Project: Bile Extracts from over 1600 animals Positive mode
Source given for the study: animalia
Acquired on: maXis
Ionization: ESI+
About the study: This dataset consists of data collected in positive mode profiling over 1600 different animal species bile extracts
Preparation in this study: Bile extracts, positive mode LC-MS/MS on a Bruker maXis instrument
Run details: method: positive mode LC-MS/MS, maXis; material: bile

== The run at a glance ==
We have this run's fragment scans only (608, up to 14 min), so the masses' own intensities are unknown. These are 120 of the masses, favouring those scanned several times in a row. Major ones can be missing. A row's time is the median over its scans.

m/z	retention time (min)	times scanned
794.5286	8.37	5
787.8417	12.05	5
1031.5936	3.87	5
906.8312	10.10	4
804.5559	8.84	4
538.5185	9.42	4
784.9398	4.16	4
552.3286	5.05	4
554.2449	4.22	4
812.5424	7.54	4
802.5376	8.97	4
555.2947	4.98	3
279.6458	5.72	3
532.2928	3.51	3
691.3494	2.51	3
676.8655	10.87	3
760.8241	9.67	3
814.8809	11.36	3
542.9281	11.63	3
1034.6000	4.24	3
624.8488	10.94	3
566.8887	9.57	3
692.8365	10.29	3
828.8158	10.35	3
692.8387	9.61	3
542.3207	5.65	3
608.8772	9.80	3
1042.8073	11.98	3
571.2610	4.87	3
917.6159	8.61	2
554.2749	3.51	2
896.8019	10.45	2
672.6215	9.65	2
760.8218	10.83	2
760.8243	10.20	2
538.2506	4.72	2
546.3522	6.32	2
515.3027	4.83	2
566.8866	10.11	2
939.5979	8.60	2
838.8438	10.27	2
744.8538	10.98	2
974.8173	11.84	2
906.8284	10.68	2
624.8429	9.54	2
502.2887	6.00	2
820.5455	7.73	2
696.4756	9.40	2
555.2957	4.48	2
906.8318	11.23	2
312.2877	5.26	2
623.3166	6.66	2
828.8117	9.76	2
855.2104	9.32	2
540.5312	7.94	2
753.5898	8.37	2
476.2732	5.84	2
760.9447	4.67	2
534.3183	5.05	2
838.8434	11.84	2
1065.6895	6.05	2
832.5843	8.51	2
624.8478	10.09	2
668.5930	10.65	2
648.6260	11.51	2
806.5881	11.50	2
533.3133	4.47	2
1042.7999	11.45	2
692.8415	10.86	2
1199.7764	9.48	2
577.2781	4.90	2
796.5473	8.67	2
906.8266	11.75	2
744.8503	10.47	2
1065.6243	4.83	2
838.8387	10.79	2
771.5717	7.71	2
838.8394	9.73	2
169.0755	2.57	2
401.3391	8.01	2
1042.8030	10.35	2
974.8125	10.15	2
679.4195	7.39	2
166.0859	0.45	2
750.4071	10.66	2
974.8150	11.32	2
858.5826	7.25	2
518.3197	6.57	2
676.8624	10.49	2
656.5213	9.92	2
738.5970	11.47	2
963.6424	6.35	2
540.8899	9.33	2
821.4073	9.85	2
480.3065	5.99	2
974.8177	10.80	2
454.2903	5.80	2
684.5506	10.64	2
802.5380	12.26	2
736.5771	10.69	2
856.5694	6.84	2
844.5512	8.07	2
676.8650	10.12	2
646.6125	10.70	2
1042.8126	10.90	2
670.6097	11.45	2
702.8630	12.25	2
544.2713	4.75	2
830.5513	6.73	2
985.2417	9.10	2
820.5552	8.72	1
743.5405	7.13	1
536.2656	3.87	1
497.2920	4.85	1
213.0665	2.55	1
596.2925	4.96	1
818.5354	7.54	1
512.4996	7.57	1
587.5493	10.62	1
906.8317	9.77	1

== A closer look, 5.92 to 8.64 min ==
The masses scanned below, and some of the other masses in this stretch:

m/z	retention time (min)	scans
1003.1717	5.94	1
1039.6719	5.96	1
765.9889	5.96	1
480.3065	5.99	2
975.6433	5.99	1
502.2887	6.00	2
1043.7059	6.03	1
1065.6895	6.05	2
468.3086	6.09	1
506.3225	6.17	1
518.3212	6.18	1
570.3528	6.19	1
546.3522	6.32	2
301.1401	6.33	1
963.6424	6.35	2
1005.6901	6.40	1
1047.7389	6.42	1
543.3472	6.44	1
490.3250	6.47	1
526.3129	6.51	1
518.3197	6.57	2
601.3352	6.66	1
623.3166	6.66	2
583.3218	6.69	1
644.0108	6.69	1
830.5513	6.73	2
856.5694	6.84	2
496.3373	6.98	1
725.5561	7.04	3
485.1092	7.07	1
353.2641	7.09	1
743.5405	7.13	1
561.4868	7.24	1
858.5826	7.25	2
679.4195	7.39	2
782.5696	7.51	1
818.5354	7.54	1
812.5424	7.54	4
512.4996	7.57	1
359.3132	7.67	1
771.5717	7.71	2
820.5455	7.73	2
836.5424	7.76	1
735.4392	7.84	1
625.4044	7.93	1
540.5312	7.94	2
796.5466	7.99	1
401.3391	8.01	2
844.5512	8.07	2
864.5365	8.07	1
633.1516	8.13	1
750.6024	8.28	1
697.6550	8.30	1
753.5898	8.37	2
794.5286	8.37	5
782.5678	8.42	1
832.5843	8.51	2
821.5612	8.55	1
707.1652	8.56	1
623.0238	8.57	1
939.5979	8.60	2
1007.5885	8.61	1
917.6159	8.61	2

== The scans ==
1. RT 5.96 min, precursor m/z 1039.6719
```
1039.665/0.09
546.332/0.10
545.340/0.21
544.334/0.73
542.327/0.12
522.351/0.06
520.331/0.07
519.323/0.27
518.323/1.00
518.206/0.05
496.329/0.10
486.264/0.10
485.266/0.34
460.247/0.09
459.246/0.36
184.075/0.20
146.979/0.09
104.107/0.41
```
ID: Ion formula probably C52H101N2O14P2+. A better scan would help confirm this.
Annotated peaks:
  m/z 104.107 C5H14NO+
  m/z 184.075 C12H10NO+
  m/z 1039.665 C52H101N2O14P2+ (precursor)

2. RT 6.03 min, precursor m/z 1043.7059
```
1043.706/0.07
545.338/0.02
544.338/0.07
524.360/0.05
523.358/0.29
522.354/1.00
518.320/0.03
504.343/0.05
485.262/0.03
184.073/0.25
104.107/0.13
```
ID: Composition C52H105N2O14P2+; not identified further. Some main peaks are unassigned, so the spectrum may be mixed.

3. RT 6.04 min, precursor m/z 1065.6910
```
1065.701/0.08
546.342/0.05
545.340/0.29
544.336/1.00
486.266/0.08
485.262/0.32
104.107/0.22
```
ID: Composition C52H104N2NaO14P2+; not identified further. Some main peaks are unassigned, so the spectrum may be mixed.

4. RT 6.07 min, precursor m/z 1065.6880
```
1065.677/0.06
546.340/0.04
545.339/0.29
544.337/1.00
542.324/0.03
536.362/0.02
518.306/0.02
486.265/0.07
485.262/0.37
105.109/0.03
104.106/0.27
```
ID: Composition C52H104N2NaO14P2+; not identified further. Some main peaks are unassigned, so the spectrum may be mixed.

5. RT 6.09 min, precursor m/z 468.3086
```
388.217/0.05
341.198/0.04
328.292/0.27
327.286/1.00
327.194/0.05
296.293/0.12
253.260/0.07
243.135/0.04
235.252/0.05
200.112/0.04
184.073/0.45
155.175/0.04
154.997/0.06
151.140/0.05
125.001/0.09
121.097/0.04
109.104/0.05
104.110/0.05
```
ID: Ion formula probably C22H47NO7P+. Likely class: Glycerophospholipids.
Annotated peaks:
  m/z 184.073 C5H15NO4P+
  m/z 296.293 C19H38NO+
  m/z 327.194 C14H32O6P+
  m/z 327.286 C20H39O3+

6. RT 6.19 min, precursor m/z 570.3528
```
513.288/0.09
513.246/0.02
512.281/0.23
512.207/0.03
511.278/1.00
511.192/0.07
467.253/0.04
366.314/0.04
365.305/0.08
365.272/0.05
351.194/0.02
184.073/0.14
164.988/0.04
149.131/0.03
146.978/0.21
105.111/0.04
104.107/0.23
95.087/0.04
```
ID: A weak lead: LPC 20:2, C28H54NO7P, [M+Na]+.
Annotated peaks:
  m/z 104.107 C5H14NO+
  m/z 365.305 C23H41O3+
  m/z 511.278 C25H45NaO7P+ loss of C3H9N

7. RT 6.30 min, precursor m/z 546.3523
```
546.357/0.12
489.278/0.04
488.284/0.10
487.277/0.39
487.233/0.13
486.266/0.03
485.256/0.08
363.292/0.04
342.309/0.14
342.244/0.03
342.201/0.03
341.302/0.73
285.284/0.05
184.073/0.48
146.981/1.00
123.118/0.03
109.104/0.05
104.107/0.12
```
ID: Probably LPC 18:0, C26H54NO7P, as [M+Na]+.
Annotated peaks:
  m/z 104.107 C5H14NO+
  m/z 146.981 C2H5NaO4P+
  m/z 341.302 C21H41O3+
  m/z 487.277 C23H45NaO7P+ loss of C3H9N

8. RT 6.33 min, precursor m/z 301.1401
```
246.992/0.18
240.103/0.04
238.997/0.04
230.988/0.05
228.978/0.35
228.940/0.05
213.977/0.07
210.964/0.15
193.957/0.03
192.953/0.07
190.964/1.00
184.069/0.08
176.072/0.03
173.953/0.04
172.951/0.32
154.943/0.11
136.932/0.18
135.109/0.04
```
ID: Ion formula probably C16H22NaO4+. Another ion of the same compound would help confirm this. Some main peaks are unassigned, so the spectrum may be mixed.

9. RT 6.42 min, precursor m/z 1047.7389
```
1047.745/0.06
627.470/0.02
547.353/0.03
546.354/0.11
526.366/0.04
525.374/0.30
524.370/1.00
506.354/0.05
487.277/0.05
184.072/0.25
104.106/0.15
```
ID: Composition C52H109N2O14P2+; not identified further. Some main peaks are unassigned, so the spectrum may be mixed.

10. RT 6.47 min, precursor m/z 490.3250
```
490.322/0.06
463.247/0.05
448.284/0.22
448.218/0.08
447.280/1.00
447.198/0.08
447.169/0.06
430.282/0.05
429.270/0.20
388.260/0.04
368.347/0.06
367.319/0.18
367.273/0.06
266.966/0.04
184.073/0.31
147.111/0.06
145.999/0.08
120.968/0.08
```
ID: Probably LPE O-18:0, C23H50NO6P, as [M+Na]+.
Annotated peaks:
  m/z 120.968 C2H2O4P+
  m/z 145.999 C4H5NO3P+
  m/z 367.319 C21H44NaO3+
  m/z 429.270 C21H43NaO5P+ loss of C2H7NO
  m/z 447.280 C21H45NaO6P+ loss of C2H5N
  m/z 490.322 C23H50NNaO6P+ (precursor)

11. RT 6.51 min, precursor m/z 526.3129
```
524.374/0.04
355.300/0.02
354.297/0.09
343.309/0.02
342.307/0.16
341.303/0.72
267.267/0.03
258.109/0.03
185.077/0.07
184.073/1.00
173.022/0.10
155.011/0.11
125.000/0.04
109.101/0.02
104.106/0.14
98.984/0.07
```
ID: A weak lead: LPS 18:0, C24H48NO9P, [M+H]+.
Annotated peaks:
  m/z 98.984 H4O4P+
  m/z 104.106 C5H14NO+
  m/z 155.011 C3H8O5P+
  m/z 184.073 C5H15NO4P+
  m/z 341.303 C21H41O3+
  m/z 354.297 C21H40NO3+

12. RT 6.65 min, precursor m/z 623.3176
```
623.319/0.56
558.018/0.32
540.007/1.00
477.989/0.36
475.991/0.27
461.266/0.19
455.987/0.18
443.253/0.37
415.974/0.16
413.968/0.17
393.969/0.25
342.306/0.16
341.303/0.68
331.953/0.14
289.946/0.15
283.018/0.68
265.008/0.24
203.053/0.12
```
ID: Ion formula probably C27H53NaO12P+.

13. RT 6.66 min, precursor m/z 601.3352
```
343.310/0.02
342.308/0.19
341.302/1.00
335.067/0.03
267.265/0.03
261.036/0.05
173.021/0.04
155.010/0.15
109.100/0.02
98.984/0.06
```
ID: Probably LPI 18:0, C27H53O12P, as [M+H]+.
Annotated peaks:
  m/z 98.984 H4O4P+
  m/z 155.010 C3H8O5P+
  m/z 341.302 C21H41O3+

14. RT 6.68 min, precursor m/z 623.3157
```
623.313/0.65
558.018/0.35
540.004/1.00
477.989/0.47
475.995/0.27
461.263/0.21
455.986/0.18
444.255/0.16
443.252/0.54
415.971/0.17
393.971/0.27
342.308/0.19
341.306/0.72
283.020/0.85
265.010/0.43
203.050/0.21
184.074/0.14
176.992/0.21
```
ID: Elutes with scan 13, and together they fit one molecule, C27H53O12P, as [M+H]+ there and [M+Na]+ here. So this ion is probably C27H53NaO12P+.

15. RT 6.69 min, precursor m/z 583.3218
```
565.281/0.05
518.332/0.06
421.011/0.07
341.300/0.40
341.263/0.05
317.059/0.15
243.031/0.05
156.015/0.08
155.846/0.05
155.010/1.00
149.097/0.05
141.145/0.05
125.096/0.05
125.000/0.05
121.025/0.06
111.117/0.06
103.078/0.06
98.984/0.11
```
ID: Probably LPI 18:0, C27H53O12P, as [M+H-H2O]+. A better scan would help confirm this.
Annotated peaks:
  m/z 98.984 H4O4P+
  m/z 111.117 C8H15+
  m/z 125.000 C2H6O4P+
  m/z 125.096 C8H13O+
  m/z 155.010 C3H8O5P+

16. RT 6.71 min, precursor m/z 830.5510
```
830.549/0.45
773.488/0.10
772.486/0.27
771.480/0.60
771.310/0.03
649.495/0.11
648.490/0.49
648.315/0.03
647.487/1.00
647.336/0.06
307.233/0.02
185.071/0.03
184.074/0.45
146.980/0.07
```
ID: Probably PC 34:1;O3, C42H82NO11P, as [M+Na]+.
Annotated peaks:
  m/z 146.980 C2H5NaO4P+
  m/z 771.480 C39H73NaO11P+ loss of C3H9N
  m/z 830.549 C42H82NNaO11P+ (precursor)

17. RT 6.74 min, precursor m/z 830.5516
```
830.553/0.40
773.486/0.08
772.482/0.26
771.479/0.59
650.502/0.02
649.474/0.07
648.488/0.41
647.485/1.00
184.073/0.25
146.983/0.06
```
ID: Probably PC 34:1;O3, C42H82NO11P, as [M+Na]+.
Annotated peaks:
  m/z 146.983 C4H4O4P+
  m/z 771.479 C39H73NaO11P+ loss of C3H9N
  m/z 830.553 C42H82NNaO11P+ (precursor)

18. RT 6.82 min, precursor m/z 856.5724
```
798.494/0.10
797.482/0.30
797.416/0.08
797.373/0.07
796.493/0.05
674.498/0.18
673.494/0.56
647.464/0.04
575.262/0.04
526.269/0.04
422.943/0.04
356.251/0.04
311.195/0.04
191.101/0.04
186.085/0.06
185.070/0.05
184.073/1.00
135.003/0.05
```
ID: Ion formula probably C44H84NNaO11P+.
Annotated peaks:
  m/z 526.269 C21H46NNaO10P+
  m/z 798.494 C41H76NaO11P+•

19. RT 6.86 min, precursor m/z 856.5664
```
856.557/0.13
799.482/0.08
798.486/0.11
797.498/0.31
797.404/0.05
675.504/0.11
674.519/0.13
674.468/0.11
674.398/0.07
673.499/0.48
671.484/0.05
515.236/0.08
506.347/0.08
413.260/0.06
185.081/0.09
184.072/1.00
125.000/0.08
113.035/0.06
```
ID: Ion formula probably C44H84NNaO11P+.
Annotated peaks:
  m/z 185.081 C9H13O4+
  m/z 515.236 C23H41NaO9P+
  m/z 798.486 C40H74NNaO11P+ loss of C4H10
  m/z 856.557 C44H84NNaO11P+ (precursor)

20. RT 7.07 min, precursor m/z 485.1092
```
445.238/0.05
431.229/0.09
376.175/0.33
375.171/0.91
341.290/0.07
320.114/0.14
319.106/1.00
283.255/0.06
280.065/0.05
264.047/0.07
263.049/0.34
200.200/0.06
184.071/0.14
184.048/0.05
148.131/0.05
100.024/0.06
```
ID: Ion formula probably C23H21F3N2NaO3S+. Another ion of the same compound would help confirm this.

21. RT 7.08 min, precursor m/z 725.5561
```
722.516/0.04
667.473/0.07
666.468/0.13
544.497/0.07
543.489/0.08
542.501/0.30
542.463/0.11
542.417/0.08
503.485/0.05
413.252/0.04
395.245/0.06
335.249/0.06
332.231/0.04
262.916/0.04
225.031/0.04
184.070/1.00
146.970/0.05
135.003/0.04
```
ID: Ion formula probably C41H78N2O6P+.

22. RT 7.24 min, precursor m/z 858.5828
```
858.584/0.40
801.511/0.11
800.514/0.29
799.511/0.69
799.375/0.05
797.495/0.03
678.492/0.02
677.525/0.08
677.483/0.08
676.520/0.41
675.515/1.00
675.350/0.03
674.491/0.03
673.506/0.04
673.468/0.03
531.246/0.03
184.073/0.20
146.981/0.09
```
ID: Ion C46H85NO11P+, likely [M+H]+ of C46H84NO11P; structure open. A better scan would help confirm this.
Annotated peaks:
  m/z 184.073 C5H15NO4P+
  m/z 675.515 C41H71O7+
  m/z 799.511 C43H76O11P+ loss of C3H9N
  m/z 801.511 C42H76NO11P+•
  m/z 858.584 C46H85NO11P+ (precursor)

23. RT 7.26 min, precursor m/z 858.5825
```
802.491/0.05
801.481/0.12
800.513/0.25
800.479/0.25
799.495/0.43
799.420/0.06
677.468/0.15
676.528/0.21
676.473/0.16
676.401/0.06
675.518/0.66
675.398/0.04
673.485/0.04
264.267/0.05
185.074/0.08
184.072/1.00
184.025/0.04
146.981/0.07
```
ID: [M+H]+ of C46H84NO11P; a weak lead is CCCCCCC=CCCCCCCCCCC(=O)OC(COC(=O)CCCCCCC1C(O)CC(=O)C1C=CC(O)CCCCC)COP(=O)([O-])OCC[N+](C)(C)C or something close to it.
Annotated peaks:
  m/z 184.072 C5H15NO4P+
  m/z 264.267 C18H34N+
  m/z 800.513 C43H77O11P+•

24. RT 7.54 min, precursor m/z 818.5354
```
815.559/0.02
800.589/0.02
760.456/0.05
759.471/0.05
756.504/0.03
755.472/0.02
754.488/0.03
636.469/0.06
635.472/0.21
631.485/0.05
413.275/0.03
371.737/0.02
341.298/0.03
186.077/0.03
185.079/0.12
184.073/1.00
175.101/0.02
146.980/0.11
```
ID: Ion formula probably C44H78NNaO9P+. A better scan would help confirm this.
Annotated peaks:
  m/z 146.980 C2H5NaO4P+

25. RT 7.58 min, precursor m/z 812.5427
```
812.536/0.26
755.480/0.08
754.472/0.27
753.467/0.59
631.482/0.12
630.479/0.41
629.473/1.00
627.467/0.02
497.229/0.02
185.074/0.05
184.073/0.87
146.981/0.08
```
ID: A weak lead: PC 34:2;O2, C42H80NO10P, [M+Na]+.
Annotated peaks:
  m/z 146.981 C2H5NaO4P+
  m/z 753.467 C39H71NaO10P+ loss of C3H9N
  m/z 755.480 C39H73NaO10P+ loss of C3H7N
  m/z 812.536 C42H80NNaO10P+ (precursor)

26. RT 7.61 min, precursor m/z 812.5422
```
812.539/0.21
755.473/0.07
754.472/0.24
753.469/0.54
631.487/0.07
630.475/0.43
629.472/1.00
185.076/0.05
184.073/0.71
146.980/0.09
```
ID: A weak lead: PC 34:2;O2, C42H80NO10P, [M+Na]+.
Annotated peaks:
  m/z 146.980 C2H5NaO4P+
  m/z 753.469 C39H71NaO10P+ loss of C3H9N
  m/z 812.539 C42H80NNaO10P+ (precursor)

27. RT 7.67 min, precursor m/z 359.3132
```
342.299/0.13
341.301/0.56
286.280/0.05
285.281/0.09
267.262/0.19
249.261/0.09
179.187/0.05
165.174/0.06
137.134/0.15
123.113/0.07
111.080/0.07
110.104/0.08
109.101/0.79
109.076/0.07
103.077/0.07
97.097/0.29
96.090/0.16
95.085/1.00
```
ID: Probably MG 18:0, C21H42O4, as [M+H]+. A better scan would help confirm this.
Annotated peaks:
  m/z 95.085 C7H11+
  m/z 109.101 C8H13+
  m/z 111.080 C7H11O+
  m/z 341.301 C21H41O3+ loss of H2O

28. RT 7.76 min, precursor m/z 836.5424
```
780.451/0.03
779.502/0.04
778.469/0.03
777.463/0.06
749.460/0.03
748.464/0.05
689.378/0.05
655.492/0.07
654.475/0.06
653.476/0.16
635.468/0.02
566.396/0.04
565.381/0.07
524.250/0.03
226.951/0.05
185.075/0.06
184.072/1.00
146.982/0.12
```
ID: [M+H]+ of C46H78NO10P; a weak lead is CCCCCC=CC=CC(O)CC=CCC=CCCCC(=O)OCC(COP(=O)([O-])OCC[N+](C)(C)C)OC(=O)CCCCCCCCc1oc(CCC)c(C)c1C or something close to it.
Annotated peaks:
  m/z 146.982 C4H4O4P+
  m/z 184.072 C5H15NO4P+
  m/z 565.381 C29H58O8P+
  m/z 748.464 C45H67NO6P+
  m/z 777.463 C43H70O10P+ loss of C3H9N

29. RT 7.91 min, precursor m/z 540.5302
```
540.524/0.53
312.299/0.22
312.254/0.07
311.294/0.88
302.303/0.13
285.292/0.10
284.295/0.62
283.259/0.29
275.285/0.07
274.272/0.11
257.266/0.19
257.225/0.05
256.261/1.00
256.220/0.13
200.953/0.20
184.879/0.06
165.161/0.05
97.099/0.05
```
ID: By mass alone: 97.099 C7H13+. Tentative formulas, best first: C34H70NO3+ 0.38.

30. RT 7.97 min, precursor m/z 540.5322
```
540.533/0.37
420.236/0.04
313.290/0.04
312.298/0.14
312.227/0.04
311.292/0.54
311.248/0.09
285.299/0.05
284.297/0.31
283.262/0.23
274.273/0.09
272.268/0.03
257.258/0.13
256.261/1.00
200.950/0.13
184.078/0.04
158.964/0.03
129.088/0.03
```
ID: Ion formula probably C34H70NO3+. A better scan would help confirm this.
Annotated peaks:
  m/z 256.261 C16H34NO+
  m/z 274.273 C16H36NO2+
  m/z 283.262 C18H35O2+
  m/z 311.292 C20H39O2+
  m/z 540.533 C34H70NO3+ (precursor)

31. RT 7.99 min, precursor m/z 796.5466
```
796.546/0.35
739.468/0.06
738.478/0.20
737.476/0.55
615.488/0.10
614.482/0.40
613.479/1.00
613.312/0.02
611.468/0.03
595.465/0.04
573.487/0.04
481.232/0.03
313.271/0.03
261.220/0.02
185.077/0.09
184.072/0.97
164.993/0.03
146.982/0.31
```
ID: Ion formula probably C42H80NNaO9P+.
Annotated peaks:
  m/z 146.982 C2H5NaO4P+
  m/z 796.546 C42H80NNaO9P+ (precursor)

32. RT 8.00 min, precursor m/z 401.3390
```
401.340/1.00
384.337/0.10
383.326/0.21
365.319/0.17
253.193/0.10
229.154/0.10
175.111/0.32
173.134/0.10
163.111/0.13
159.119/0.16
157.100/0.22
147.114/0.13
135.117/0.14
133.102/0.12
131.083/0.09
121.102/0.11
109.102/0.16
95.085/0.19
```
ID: Composition C27H45O2+; not identified further. A better scan would help confirm this.

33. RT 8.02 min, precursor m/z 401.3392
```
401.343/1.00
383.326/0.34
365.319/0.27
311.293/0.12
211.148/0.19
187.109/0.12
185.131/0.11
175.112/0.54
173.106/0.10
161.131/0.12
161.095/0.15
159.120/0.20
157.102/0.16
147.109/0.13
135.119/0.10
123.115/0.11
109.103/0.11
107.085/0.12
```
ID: Composition C27H45O2+; not identified further.

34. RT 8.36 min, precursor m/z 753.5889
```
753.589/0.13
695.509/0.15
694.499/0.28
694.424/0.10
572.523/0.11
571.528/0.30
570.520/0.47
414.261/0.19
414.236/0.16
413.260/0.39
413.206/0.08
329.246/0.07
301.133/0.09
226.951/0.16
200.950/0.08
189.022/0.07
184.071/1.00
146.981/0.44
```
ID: Ion formula probably C41H83N2NaO6P+.
Annotated peaks:
  m/z 695.509 C37H73N2NaO6P+ loss of C4H10
  m/z 753.589 C41H83N2NaO6P+ (precursor)

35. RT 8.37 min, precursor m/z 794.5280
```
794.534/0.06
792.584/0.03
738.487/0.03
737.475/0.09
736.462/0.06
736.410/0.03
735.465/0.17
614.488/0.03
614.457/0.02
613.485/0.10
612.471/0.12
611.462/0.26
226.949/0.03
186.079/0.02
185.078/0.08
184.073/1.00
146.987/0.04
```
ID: Ion formula probably C42H78NNaO9P+. Another ion of the same compound would help confirm this.

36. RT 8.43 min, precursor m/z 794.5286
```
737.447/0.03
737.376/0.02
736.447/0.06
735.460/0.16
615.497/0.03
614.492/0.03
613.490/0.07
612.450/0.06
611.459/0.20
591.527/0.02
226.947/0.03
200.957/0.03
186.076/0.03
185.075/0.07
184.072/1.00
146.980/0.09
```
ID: Ion formula probably C42H78NNaO9P+. Another ion of the same compound would help confirm this.
Annotated peaks:
  m/z 612.450 C36H64NNaO3P+
  m/z 736.447 C38H68NNaO9P+ loss of C4H10

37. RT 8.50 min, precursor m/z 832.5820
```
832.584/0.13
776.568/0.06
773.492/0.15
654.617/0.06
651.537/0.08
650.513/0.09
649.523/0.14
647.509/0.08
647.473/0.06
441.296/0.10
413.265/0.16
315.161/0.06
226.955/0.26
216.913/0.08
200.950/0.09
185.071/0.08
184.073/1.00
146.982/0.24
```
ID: Ion C48H83NO8P+, likely [M+H]+ of C48H82NO8P; structure open. Likely class: Glycerophospholipids.
Annotated peaks:
  m/z 184.073 C5H15NO4P+
  m/z 654.617 C44H80NO2+
  m/z 832.584 C48H83NO8P+ (precursor)

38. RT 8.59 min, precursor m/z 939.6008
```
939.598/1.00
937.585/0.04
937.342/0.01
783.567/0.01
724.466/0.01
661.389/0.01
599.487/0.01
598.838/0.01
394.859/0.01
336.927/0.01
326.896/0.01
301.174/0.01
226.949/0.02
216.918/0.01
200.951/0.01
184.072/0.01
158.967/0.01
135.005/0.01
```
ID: Ion formula probably C51H88O13P+. A better scan would help confirm this.

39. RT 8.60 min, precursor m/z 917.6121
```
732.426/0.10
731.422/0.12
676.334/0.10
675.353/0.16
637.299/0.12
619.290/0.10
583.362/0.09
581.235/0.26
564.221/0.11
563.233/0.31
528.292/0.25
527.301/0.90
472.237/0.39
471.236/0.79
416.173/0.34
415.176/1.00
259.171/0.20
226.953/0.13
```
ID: Tentatively CC(C)(C)c1cc(CCC(=O)OCC(CO)(COC(=O)CCc2cc(C(C)(C)C)c(O)c(C(C)(C)C)c2)COC(=O)CCc2cc(C(C)(C)C)c(O)c(C(C)(C)C)c2)cc(C(C)(C)C)c1O (C56H84O10, [M+H]+). A better scan would help confirm this.
Ranked candidates for C56H84O10 [M+H]+:
  0.68 CC(C)(C)c1cc(CCC(=O)OCC(CO)(COC(=O)CCc2cc(C(C)(C)C)c(O)c(C(C)(C)C)c2)COC(=O)CCc2cc(C(C)(C)C)c(O)c(C(C)(C)C)c2)cc(C(C)(C)C)c1O
  0.32 something else
Annotated peaks:
  m/z 415.176 C23H27O7+
  m/z 416.173 C30H24O2+•
  m/z 471.236 C27H35O7+
  m/z 472.237 C34H32O2+•
  m/z 527.301 C31H43O7+
  m/z 528.292 C27H44O10+•
  m/z 581.235 C32H37O10+
  m/z 583.362 C35H51O7+
  m/z 619.290 C36H43O9+
  m/z 637.299 C36H45O10+
  m/z 675.353 C40H51O9+

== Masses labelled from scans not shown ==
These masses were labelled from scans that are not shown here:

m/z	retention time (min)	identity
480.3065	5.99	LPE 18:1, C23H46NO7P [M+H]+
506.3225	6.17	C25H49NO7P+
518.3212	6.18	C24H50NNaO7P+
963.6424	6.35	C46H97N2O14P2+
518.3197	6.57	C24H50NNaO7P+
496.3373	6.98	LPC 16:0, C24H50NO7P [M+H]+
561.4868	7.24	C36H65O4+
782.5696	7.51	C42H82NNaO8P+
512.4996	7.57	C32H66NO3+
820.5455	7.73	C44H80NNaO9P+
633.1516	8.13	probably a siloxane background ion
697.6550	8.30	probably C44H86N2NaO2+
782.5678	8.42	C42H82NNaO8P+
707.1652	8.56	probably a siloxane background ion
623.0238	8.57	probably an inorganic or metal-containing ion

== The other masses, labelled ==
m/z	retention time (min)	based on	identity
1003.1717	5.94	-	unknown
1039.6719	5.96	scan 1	tentatively C52H101N2O14P2+
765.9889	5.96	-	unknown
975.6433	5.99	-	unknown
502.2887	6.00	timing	probably [M+Na]+ of the molecule that gives 480.3065 (LPE 18:1)
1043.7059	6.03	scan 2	probably C52H105N2O14P2+ (the spectrum may be mixed)
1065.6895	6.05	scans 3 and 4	probably C52H104N2NaO14P2+ (the spectrum may be mixed)
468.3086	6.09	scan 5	tentatively C22H47NO7P+
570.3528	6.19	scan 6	tentatively LPC 20:2, C28H54NO7P [M+Na]+
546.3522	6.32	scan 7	likely LPC 18:0, C26H54NO7P [M+Na]+
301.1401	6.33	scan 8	tentatively C16H22NaO4+ (the spectrum may be mixed)
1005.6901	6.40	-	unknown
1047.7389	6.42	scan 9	probably C52H109N2O14P2+ (the spectrum may be mixed)
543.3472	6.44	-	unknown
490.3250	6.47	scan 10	likely LPE O-18:0, C23H50NO6P [M+Na]+
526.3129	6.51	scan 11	tentatively LPS 18:0, C24H48NO9P [M+H]+
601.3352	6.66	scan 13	likely LPI 18:0, C27H53O12P [M+H]+
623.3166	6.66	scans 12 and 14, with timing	probably [M+Na]+ of the molecule that gives 601.3352 (likely LPI 18:0)
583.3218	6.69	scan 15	likely LPI 18:0, C27H53O12P [M+H-H2O]+
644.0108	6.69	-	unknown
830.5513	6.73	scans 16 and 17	likely PC 34:1;O3, C42H82NO11P [M+Na]+
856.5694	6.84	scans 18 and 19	tentatively C44H84NNaO11P+
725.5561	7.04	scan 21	tentatively C41H78N2O6P+
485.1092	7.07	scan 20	tentatively C23H21F3N2NaO3S+
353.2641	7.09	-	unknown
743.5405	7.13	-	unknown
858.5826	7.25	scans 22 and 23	tentatively CCCCCCC=CCCCCCCCCCC(=O)OC(COC(=O)CCCCCCC1C(O)CC(=O)C1C=CC(O)CCCCC)COP(=O)([O-])OCC[N+](C)(C)C or an isomer, C46H84NO11P [M+H]+
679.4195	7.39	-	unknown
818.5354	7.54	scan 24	tentatively C44H78NNaO9P+
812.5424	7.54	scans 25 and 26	tentatively PC 34:2;O2, C42H80NO10P [M+Na]+
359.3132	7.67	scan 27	likely MG 18:0, C21H42O4 [M+H]+
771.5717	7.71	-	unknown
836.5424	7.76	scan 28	tentatively CCCCCC=CC=CC(O)CC=CCC=CCCCC(=O)OCC(COP(=O)([O-])OCC[N+](C)(C)C)OC(=O)CCCCCCCCc1oc(CCC)c(C)c1C or an isomer, C46H78NO10P [M+H]+
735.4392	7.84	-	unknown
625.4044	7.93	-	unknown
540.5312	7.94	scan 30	tentatively C34H70NO3+
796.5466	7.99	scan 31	tentatively C42H80NNaO9P+
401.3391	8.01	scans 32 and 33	probably C27H45O2+
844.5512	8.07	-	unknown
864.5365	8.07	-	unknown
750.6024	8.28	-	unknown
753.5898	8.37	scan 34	tentatively C41H83N2NaO6P+
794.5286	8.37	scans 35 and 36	tentatively C42H78NNaO9P+
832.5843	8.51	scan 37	probably C48H82NO8P [M+H]+
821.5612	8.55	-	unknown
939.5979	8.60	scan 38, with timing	tentatively C51H88O13P+, though it may just be [M+Na]+ of the molecule that gives 917.6159 (C56H84O10), usually a lab contaminant
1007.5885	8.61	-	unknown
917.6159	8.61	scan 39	tentatively CC(C)(C)c1cc(CCC(=O)OCC(CO)(COC(=O)CCc2cc(C(C)(C)C)c(O)c(C(C)(C)C)c2)COC(=O)CCc2cc(C(C)(C)C)c(O)c(C(C)(C)C)c2)cc(C(C)(C)C)c1O, C56H84O10 [M+H]+, usually a lab contaminant

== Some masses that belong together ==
- At 5.99 min, 2 masses probably come from one molecule, LPE 18:1 (C23H46NO7P): 480.3065 [M+H]+ and 502.2887 [M+Na]+.
- At 6.66 min, 2 masses probably come from one molecule, likely LPI 18:0 (C27H53O12P): 601.3352 [M+H]+ and 623.3166 [M+Na]+.